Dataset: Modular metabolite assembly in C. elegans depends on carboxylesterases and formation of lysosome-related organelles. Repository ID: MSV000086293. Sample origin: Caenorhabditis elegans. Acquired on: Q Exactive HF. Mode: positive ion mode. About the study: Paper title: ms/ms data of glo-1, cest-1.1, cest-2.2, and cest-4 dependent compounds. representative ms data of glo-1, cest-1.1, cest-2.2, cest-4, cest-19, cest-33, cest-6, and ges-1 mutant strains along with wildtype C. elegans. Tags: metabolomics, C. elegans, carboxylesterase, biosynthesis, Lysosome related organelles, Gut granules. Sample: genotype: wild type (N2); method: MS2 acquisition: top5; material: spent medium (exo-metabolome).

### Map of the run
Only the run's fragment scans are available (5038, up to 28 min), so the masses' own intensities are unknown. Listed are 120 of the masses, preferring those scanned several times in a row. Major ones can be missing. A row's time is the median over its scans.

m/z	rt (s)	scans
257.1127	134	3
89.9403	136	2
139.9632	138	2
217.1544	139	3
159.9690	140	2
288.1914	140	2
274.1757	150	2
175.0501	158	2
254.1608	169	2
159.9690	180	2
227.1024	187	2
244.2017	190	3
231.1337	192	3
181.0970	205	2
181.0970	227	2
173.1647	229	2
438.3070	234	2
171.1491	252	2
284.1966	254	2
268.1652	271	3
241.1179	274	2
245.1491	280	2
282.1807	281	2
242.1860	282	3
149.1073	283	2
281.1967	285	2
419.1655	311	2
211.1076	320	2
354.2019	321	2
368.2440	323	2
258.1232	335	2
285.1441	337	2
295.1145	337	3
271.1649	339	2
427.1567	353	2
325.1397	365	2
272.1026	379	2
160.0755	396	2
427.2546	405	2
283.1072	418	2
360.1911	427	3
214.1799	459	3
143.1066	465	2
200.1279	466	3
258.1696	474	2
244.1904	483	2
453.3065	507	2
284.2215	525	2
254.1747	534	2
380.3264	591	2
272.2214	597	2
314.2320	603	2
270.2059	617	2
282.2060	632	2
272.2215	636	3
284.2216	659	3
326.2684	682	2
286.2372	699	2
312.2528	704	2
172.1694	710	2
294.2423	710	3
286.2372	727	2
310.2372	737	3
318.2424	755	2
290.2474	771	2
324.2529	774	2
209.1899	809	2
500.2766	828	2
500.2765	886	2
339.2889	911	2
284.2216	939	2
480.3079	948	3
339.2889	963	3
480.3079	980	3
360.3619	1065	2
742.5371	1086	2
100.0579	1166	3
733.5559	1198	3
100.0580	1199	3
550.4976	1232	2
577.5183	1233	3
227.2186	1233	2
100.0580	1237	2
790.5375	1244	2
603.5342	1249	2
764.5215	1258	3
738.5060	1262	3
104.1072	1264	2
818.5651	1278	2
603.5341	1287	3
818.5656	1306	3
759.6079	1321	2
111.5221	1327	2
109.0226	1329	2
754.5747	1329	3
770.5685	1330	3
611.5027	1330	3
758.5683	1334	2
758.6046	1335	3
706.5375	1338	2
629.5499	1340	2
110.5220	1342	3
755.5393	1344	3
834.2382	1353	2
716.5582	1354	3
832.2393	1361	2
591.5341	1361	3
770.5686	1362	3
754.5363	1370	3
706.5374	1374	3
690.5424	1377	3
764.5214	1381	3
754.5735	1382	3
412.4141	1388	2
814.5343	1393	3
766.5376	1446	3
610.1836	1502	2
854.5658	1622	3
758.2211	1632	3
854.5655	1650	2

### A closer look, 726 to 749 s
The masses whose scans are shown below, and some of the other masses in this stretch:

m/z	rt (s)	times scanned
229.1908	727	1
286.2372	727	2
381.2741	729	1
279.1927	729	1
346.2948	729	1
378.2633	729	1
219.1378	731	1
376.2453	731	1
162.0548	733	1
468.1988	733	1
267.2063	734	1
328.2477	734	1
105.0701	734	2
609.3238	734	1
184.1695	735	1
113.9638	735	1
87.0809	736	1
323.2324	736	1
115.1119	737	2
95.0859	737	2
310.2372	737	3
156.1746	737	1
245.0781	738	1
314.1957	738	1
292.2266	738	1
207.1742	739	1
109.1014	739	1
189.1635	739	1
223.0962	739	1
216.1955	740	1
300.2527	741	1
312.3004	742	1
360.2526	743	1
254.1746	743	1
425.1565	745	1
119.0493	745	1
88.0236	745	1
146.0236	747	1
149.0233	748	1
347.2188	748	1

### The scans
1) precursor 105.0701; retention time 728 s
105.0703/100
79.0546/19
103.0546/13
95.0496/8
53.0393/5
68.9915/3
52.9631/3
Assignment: Ion formula C8H9+; adduct and structure open.

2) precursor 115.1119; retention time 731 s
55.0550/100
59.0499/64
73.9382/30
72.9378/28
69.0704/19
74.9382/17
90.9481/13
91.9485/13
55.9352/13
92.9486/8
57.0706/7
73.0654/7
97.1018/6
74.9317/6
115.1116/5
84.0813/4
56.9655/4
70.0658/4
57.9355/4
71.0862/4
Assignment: Likely formula C7H14O ([M+H]+, ion C7H15O+). Confidence 0.85.
Chance of each structure for C7H14O [M+H]+:
- 5-Methyl-2-hexanone, CC(=O)CCC(C)C: 20%
- Heptanal, CCCCCCC=O: 9%
- 4-methyl-2-hexanone, CCC(C)CC(C)=O: 6%
- 3-Heptanone, CCCCC(=O)CC: 5%
- 5-Methylhexan-3-one, CCC(=O)CC(C)C: 3%
- something else: 57%
Peak formulas, by exact mass:
- m/z 55.0550 C4H7+
- m/z 57.0706 C4H9+
- m/z 59.0499 C3H7O+
- m/z 69.0704 C5H9+
- m/z 73.0654 C4H9O+
- m/z 97.1018 C7H13+
- m/z 115.1116 precursor

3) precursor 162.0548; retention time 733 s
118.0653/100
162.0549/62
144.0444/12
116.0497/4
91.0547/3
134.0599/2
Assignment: Indole-3-carboxylic acid, C9H7NO2, [M+H]+, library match (level 2). SMILES O=C(O)c1c[nH]c2ccccc12.
Peak formulas, by exact mass:
- m/z 91.0547 C7H7+
- m/z 116.0497 C8H6N+
- m/z 118.0653 C8H8N+
- m/z 134.0599 C8H8NO+
- m/z 144.0444 C9H6NO+
- m/z 162.0549 precursor

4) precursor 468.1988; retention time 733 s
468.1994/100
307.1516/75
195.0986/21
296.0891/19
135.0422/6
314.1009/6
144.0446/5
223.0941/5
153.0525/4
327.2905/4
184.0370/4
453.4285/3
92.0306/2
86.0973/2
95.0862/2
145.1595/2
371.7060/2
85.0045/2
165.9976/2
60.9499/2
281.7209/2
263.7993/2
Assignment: Likely formula C24H31NO7 ([M+Na]+, ion C24H31NNaO7+). Confidence 0.95.
Chance of each structure for C24H31NO7 [M+Na]+:
- icas#3, CC(CCCCC=CC(=O)O)OC1OC(C)C(OC(=O)c2c[nH]c3ccccc23)CC1O: 34%
- icos#3, CC1OC(OCCCCCCC=CC(=O)O)C(O)CC1OC(=O)c1c[nH]c2ccccc12: 14%
- something else: 52%
Peak formulas, by exact mass:
- m/z 135.0422 C6H8NaO2+
- m/z 144.0446 C9H6NO+
- m/z 153.0525 C6H10NaO3+
- m/z 184.0370 C9H7NNaO2+
- m/z 223.0941 C10H16NaO4+
- m/z 296.0891 C14H16O7+•
- m/z 307.1516 C15H24NaO5+
- m/z 314.1009 C15H17NNaO5+
- m/z 468.1994 precursor

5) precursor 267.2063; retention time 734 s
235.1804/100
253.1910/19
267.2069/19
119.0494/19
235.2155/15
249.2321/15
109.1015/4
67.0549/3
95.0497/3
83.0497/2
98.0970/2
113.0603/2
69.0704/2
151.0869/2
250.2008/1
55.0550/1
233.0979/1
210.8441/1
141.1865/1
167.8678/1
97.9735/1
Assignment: Likely formula C15H26N2O2 ([M+H]+, ion C15H27N2O2+). Confidence 0.70.
Peak formulas, by exact mass:
- m/z 119.0494 C8H7O+
- m/z 235.1804 C14H23N2O+
- m/z 253.1910 C14H25N2O2+
- m/z 267.2069 precursor

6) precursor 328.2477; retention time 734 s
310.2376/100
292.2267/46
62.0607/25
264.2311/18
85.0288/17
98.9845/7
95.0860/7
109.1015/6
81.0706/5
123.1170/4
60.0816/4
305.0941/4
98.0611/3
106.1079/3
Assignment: Tentatively the lipid NAE 16:2;O2 (C18H33NO4, [M+H]+). Confidence 0.57.
Peak formulas, by exact mass:
- m/z 62.0607 C2H8NO+
- m/z 81.0706 C6H9+
- m/z 85.0288 C4H5O2+
- m/z 95.0860 C7H11+
- m/z 109.1015 C8H13+
- m/z 310.2376 C18H32NO3+

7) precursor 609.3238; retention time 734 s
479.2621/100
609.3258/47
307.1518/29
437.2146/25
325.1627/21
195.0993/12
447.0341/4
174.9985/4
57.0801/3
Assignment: Formula candidates: C30H50NaO11+, score 0.56. The first would be C30H50O11 as [M+Na]+. If C30H50NaO11+: fragments: 479.2621 C24H40NaO8+, 437.2146 C21H34NaO8+, 325.1627 C15H26NaO6+, 307.1518 C15H24NaO5+, 195.0993 C9H16NaO3+.

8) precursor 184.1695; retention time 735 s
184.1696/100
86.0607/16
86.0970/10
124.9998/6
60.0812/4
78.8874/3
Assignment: Likely formula C11H21NO ([M+H]+, ion C11H22NO+). Confidence 0.88.
Chance of each structure for C11H21NO [M+H]+:
- N-propan-2-yloct-2-enamide, CCCCCC=CC(=O)NC(C)C: 27%
- 1-piperidin-1-ylhexan-1-one, CCCCCC(=O)N1CCCCC1: 4%
- something else: 69%
Peak formulas, by exact mass:
- m/z 60.0812 C3H10N+
- m/z 86.0607 C4H8NO+
- m/z 86.0970 C5H12N+
- m/z 184.1696 precursor

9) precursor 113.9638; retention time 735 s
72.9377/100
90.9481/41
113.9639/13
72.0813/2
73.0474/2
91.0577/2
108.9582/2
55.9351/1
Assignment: Reads as iron adduct ion (FeC2H4NO+). Confidence 0.97.

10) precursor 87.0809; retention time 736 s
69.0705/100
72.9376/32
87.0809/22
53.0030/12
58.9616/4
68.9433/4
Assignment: Ion formula C5H11O+; adduct and structure open. Confidence 0.92.
Chance of each structure for C5H10O [M+H]+:
- Cyclopentanol, OC1CCCC1: 18%
- 2-methyl-3-buten-2-ol, C=CC(C)(C)O: 5%
- 2-Methyltetrahydrofuran, CC1CCCO1: 5%
- 3-Methyl-3-buten-2-ol, (R)-, C=C(C)C(C)O: 3%
- something else: 69%
Peak formulas, by exact mass:
- m/z 69.0705 C5H9+
- m/z 87.0809 precursor

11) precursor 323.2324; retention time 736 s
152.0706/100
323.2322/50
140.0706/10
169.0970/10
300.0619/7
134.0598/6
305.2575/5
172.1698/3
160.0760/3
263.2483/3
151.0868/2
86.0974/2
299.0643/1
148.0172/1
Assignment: Formula candidates: C18H31N2O3+, score 0.74. The first would be C18H30N2O3 as [M+H]+. If C18H31N2O3+: peaks explained: 169.0970 C8H13N2O2+, 152.0706 C8H10NO2+, 140.0706 C7H10NO2+, 134.0598 C8H8NO+.

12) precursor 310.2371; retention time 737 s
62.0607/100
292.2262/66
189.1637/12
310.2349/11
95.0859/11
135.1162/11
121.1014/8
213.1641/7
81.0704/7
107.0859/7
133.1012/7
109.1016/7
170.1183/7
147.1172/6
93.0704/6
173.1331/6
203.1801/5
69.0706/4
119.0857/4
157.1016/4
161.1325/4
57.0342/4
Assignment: Comes out with scan 6, and the two masses fit one molecule, C18H33NO4, as [M+H]+ there and [M+H-H2O]+ here. So this ion is probably C18H32NO3+.
Peak formulas, by exact mass:
- m/z 62.0607 C2H8NO+
- m/z 69.0706 C5H9+
- m/z 81.0704 C6H9+
- m/z 93.0704 C7H9+
- m/z 95.0859 C7H11+
- m/z 107.0859 C8H11+
- m/z 109.1016 C8H13+
- m/z 119.0857 C9H11+
- m/z 121.1014 C9H13+
- m/z 133.1012 C10H13+
- m/z 147.1172 C11H15+
- m/z 157.1016 C12H13+
- m/z 170.1183 C9H16NO2+
- m/z 189.1637 C14H21+
- m/z 203.1801 C15H23+
- m/z 213.1641 C16H21+
- m/z 310.2349 precursor

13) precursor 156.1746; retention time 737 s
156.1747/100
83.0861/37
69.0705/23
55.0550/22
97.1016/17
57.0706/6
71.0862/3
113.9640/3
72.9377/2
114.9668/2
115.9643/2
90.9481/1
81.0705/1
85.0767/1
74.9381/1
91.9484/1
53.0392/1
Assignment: Ion formula C10H22N+; adduct and structure open. Confidence 1.00.
Peak formulas, by exact mass:
- m/z 55.0550 C4H7+
- m/z 57.0706 C4H9+
- m/z 69.0705 C5H9+
- m/z 71.0862 C5H11+
- m/z 83.0861 C6H11+
- m/z 97.1016 C7H13+
- m/z 156.1747 precursor

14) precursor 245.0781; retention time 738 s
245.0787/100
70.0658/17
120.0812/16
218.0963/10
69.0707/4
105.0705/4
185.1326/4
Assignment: Low-mass fragments fit 105.0705 C8H9+, 70.0658 C4H8N+. Possible markers: 70.0658 (proline immonium).

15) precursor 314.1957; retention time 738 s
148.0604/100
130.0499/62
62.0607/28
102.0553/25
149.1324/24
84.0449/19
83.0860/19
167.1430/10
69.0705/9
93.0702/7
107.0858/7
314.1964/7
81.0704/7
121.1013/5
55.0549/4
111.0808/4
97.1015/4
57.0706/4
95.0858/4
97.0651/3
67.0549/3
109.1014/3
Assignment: Ion formula C16H28NO5+; adduct and structure open. Confidence 0.99. Likely class: Carboxylic acids and derivatives.
Peak formulas, by exact mass:
- m/z 55.0549 C4H7+
- m/z 62.0607 C2H8NO+
- m/z 69.0705 C5H9+
- m/z 81.0704 C6H9+
- m/z 83.0860 C6H11+
- m/z 84.0449 C4H6NO+
- m/z 93.0702 C7H9+
- m/z 102.0553 C4H8NO2+
- m/z 107.0858 C8H11+
- m/z 121.1013 C9H13+
- m/z 130.0499 C5H8NO3+
- m/z 148.0604 C5H10NO4+
- m/z 149.1324 C11H17+
- m/z 167.1430 C11H19O+
- m/z 314.1964 precursor

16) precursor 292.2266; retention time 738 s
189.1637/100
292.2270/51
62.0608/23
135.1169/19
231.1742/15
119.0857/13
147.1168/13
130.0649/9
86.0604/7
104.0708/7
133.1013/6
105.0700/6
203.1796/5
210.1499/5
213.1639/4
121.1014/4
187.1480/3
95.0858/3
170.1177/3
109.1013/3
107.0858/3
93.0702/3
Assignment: Tentatively the lipid NAE 16:3;O (C18H31NO3, [M+H-H2O]+). Confidence 0.51.
Peak formulas, by exact mass:
- m/z 62.0608 C2H8NO+
- m/z 86.0604 C4H8NO+
- m/z 104.0708 C4H10NO2+
- m/z 105.0700 C8H9+
- m/z 119.0857 C9H11+
- m/z 130.0649 C9H8N+
- m/z 133.1013 C10H13+
- m/z 135.1169 C10H15+
- m/z 147.1168 C11H15+
- m/z 189.1637 C14H21+
- m/z 203.1796 C15H23+
- m/z 210.1499 C12H20NO2+
- m/z 231.1742 C16H23O+
- m/z 292.2270 precursor

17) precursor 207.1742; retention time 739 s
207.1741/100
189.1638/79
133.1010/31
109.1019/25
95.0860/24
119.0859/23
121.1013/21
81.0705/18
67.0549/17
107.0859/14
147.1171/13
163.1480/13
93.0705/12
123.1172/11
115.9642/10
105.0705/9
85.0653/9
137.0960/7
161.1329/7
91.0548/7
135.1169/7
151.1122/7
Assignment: Ion formula C14H23O+; adduct and structure open. Confidence 1.00.
Peak formulas, by exact mass:
- m/z 67.0549 C5H7+
- m/z 81.0705 C6H9+
- m/z 85.0653 C5H9O+
- m/z 91.0548 C7H7+
- m/z 93.0705 C7H9+
- m/z 95.0860 C7H11+
- m/z 105.0705 C8H9+
- m/z 107.0859 C8H11+
- m/z 109.1019 C8H13+
- m/z 119.0859 C9H11+
- m/z 121.1013 C9H13+
- m/z 123.1172 C9H15+
- m/z 133.1010 C10H13+
- m/z 135.1169 C10H15+
- m/z 137.0960 C9H13O+
- m/z 147.1171 C11H15+
- m/z 151.1122 C10H15O+
- m/z 161.1329 C12H17+
- m/z 163.1480 C12H19+
- m/z 189.1638 C14H21+
- m/z 207.1741 precursor

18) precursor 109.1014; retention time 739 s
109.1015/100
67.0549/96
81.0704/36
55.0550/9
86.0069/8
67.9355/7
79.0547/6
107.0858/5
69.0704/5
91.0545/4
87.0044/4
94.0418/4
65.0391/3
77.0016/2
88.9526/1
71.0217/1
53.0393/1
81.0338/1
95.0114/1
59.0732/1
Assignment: Ion formula C8H13+; adduct and structure open. Confidence 1.00.
Peak formulas, by exact mass:
- m/z 55.0550 C4H7+
- m/z 67.0549 C5H7+
- m/z 69.0704 C5H9+
- m/z 79.0547 C6H7+
- m/z 81.0704 C6H9+
- m/z 109.1015 precursor

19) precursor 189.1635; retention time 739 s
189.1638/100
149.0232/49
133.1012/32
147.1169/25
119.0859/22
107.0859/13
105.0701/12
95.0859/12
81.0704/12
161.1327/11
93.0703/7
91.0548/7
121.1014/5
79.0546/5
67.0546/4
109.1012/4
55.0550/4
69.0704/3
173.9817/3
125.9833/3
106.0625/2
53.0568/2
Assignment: Ion formula C14H21+; adduct and structure open. Confidence 1.00.
Chance of each structure for C14H22O [M+H-H2O]+:
- C=C(C)C1CCC2(C)CCC(O)C=C2C1: 7%
- CC1(O)CCC2C=CCC3C(C21)C3(C)C (in silico): 3%
- CC1=CC2(C=CC(C)O2)C(C(C)C)CC1: 3%
- something else: 87%
Peak formulas, by exact mass:
- m/z 55.0550 C4H7+
- m/z 67.0546 C5H7+
- m/z 69.0704 C5H9+
- m/z 79.0546 C6H7+
- m/z 81.0704 C6H9+
- m/z 91.0548 C7H7+
- m/z 93.0703 C7H9+
- m/z 95.0859 C7H11+
- m/z 105.0701 C8H9+
- m/z 107.0859 C8H11+
- m/z 109.1012 C8H13+
- m/z 119.0859 C9H11+
- m/z 121.1014 C9H13+
- m/z 133.1012 C10H13+
- m/z 147.1169 C11H15+
- m/z 161.1327 C12H17+
- m/z 189.1638 precursor

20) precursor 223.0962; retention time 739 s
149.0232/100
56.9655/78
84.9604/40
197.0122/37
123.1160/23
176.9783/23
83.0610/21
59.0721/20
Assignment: [M+H]+ of C12H14O4; best candidate, uncertain: Diethyl phthalate, CCOC(=O)c1ccccc1C(=O)OCC.

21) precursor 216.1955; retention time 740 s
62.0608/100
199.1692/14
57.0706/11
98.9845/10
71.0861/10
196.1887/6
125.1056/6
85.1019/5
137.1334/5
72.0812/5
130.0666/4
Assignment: [M+H]+ of C12H25NO2; best candidate, uncertain: NAE 10:0, CCCCCCCCCC(=O)NCCO. Confidence 0.63. Likely class: Organonitrogen compounds.
Chance of each structure for C12H25NO2 [M+H]+:
- NAE 10:0, CCCCCCCCCC(=O)NCCO: 63%
- 1-(2-hydroxyethylamino)dec-1-en-2-ol, CCCCCCCCC(O)=CNCCO: 3%
- something else: 34%
Peak formulas, by exact mass:
- m/z 57.0706 C4H9+
- m/z 62.0608 C2H8NO+
- m/z 71.0861 C5H11+
- m/z 72.0812 C4H10N+
- m/z 85.1019 C6H13+
- m/z 137.1334 C10H17+
- m/z 199.1692 C12H23O2+

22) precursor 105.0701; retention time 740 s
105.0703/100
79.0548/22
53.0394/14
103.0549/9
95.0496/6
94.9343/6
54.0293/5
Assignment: Ion formula C8H9+; adduct and structure open. Confidence 1.00.
Peak formulas, by exact mass:
- m/z 53.0394 C4H5+
- m/z 79.0548 C6H7+
- m/z 105.0703 precursor

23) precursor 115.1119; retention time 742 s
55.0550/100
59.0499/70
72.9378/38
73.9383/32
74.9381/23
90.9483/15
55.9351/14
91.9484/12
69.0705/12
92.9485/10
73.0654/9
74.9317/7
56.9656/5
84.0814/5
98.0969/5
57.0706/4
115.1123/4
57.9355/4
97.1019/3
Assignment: Likely formula C7H14O ([M+H]+, ion C7H15O+). Confidence 0.85.
Chance of each structure for C7H14O [M+H]+:
- 5-Methyl-2-hexanone, CC(=O)CCC(C)C: 20%
- Heptanal, CCCCCCC=O: 9%
- 4-methyl-2-hexanone, CCC(C)CC(C)=O: 6%
- 3-Heptanone, CCCCC(=O)CC: 5%
- 5-Methylhexan-3-one, CCC(=O)CC(C)C: 3%
- something else: 57%
Peak formulas, by exact mass:
- m/z 55.0550 C4H7+
- m/z 57.0706 C4H9+
- m/z 59.0499 C3H7O+
- m/z 69.0705 C5H9+
- m/z 73.0654 C4H9O+
- m/z 115.1123 precursor

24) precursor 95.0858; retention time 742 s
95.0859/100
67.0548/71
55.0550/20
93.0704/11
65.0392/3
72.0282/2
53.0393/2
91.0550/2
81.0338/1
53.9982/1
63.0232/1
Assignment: Ion formula C7H11+; adduct and structure open. Confidence 1.00.
Peak formulas, by exact mass:
- m/z 55.0550 C4H7+
- m/z 67.0548 C5H7+
- m/z 95.0859 precursor

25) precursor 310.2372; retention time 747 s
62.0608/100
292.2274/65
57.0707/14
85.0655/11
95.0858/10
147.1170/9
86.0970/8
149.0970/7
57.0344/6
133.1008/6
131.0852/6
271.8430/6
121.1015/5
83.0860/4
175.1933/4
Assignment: This mass peaks at the same time as that of scan 6, and the two masses fit one molecule, C18H33NO4, as [M+H]+ there and [M+H-H2O]+ here. That would make the ion C18H32NO3+.
Peak formulas, by exact mass:
- m/z 57.0344 C3H5O+
- m/z 57.0707 C4H9+
- m/z 62.0608 C2H8NO+
- m/z 83.0860 C6H11+
- m/z 85.0655 C5H9O+
- m/z 86.0970 C5H12N+
- m/z 95.0858 C7H11+
- m/z 121.1015 C9H13+
- m/z 131.0852 C10H11+
- m/z 133.1008 C10H13+
- m/z 147.1170 C11H15+
- m/z 149.0970 C10H13O+
- m/z 292.2274 C18H30NO2+

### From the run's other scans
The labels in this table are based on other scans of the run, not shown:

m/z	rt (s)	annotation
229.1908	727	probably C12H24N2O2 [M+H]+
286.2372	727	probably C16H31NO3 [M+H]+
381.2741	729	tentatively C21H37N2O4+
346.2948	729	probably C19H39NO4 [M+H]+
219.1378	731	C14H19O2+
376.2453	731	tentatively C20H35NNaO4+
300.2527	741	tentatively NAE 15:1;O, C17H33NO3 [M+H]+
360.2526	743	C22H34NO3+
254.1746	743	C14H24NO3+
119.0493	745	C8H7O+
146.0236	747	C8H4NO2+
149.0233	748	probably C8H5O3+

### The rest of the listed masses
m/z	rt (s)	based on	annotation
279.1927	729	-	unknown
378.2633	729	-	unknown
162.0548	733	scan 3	putatively Indole-3-carboxylic acid, C9H7NO2 [M+H]+
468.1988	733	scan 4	probably C24H31NO7 [M+Na]+
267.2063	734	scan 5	probably C15H26N2O2 [M+H]+
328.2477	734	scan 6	tentatively NAE 16:2;O2, C18H33NO4 [M+H]+
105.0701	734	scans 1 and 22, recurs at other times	probably C8H9+ (perhaps background, or a peak's tail)
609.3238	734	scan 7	unknown
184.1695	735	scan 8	probably C11H21NO [M+H]+
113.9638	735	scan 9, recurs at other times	probably an iron adduct ion (perhaps background, or a peak's tail)
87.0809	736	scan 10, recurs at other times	C5H11O+ (perhaps background, or a peak's tail)
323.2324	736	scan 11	unknown
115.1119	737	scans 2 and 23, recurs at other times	probably C7H14O [M+H]+ (perhaps background, or a peak's tail)
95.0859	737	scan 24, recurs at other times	C7H11+ (perhaps background, or a peak's tail)
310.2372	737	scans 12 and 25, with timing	probably [M+H-H2O]+ of the molecule that gives 328.2477 (tentatively NAE 16:2;O2)
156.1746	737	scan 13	C10H22N+
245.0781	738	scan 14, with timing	probably [M+Na]+ of the molecule that gives 223.0962 (tentatively Diethyl phthalate), usually a lab contaminant
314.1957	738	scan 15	C16H28NO5+
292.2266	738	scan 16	tentatively NAE 16:3;O, C18H31NO3 [M+H-H2O]+
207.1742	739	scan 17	C14H23O+
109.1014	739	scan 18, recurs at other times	C8H13+ (perhaps background, or a peak's tail)
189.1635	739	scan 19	C14H21+
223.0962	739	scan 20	tentatively Diethyl phthalate, C12H14O4 [M+H]+, usually a lab contaminant
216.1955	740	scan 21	tentatively NAE 10:0, C12H25NO2 [M+H]+
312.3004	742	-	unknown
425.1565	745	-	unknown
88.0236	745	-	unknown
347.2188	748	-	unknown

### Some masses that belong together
- At 734 s, 2 masses probably come from one molecule, tentatively NAE 16:2;O2 (C18H33NO4): 328.2477 [M+H]+ and 310.2372 [M+H-H2O]+.
- At 739 s, 2 masses probably come from one molecule, tentatively Diethyl phthalate (C12H14O4), usually a lab contaminant: 223.0962 [M+H]+ and 245.0781 [M+Na]+.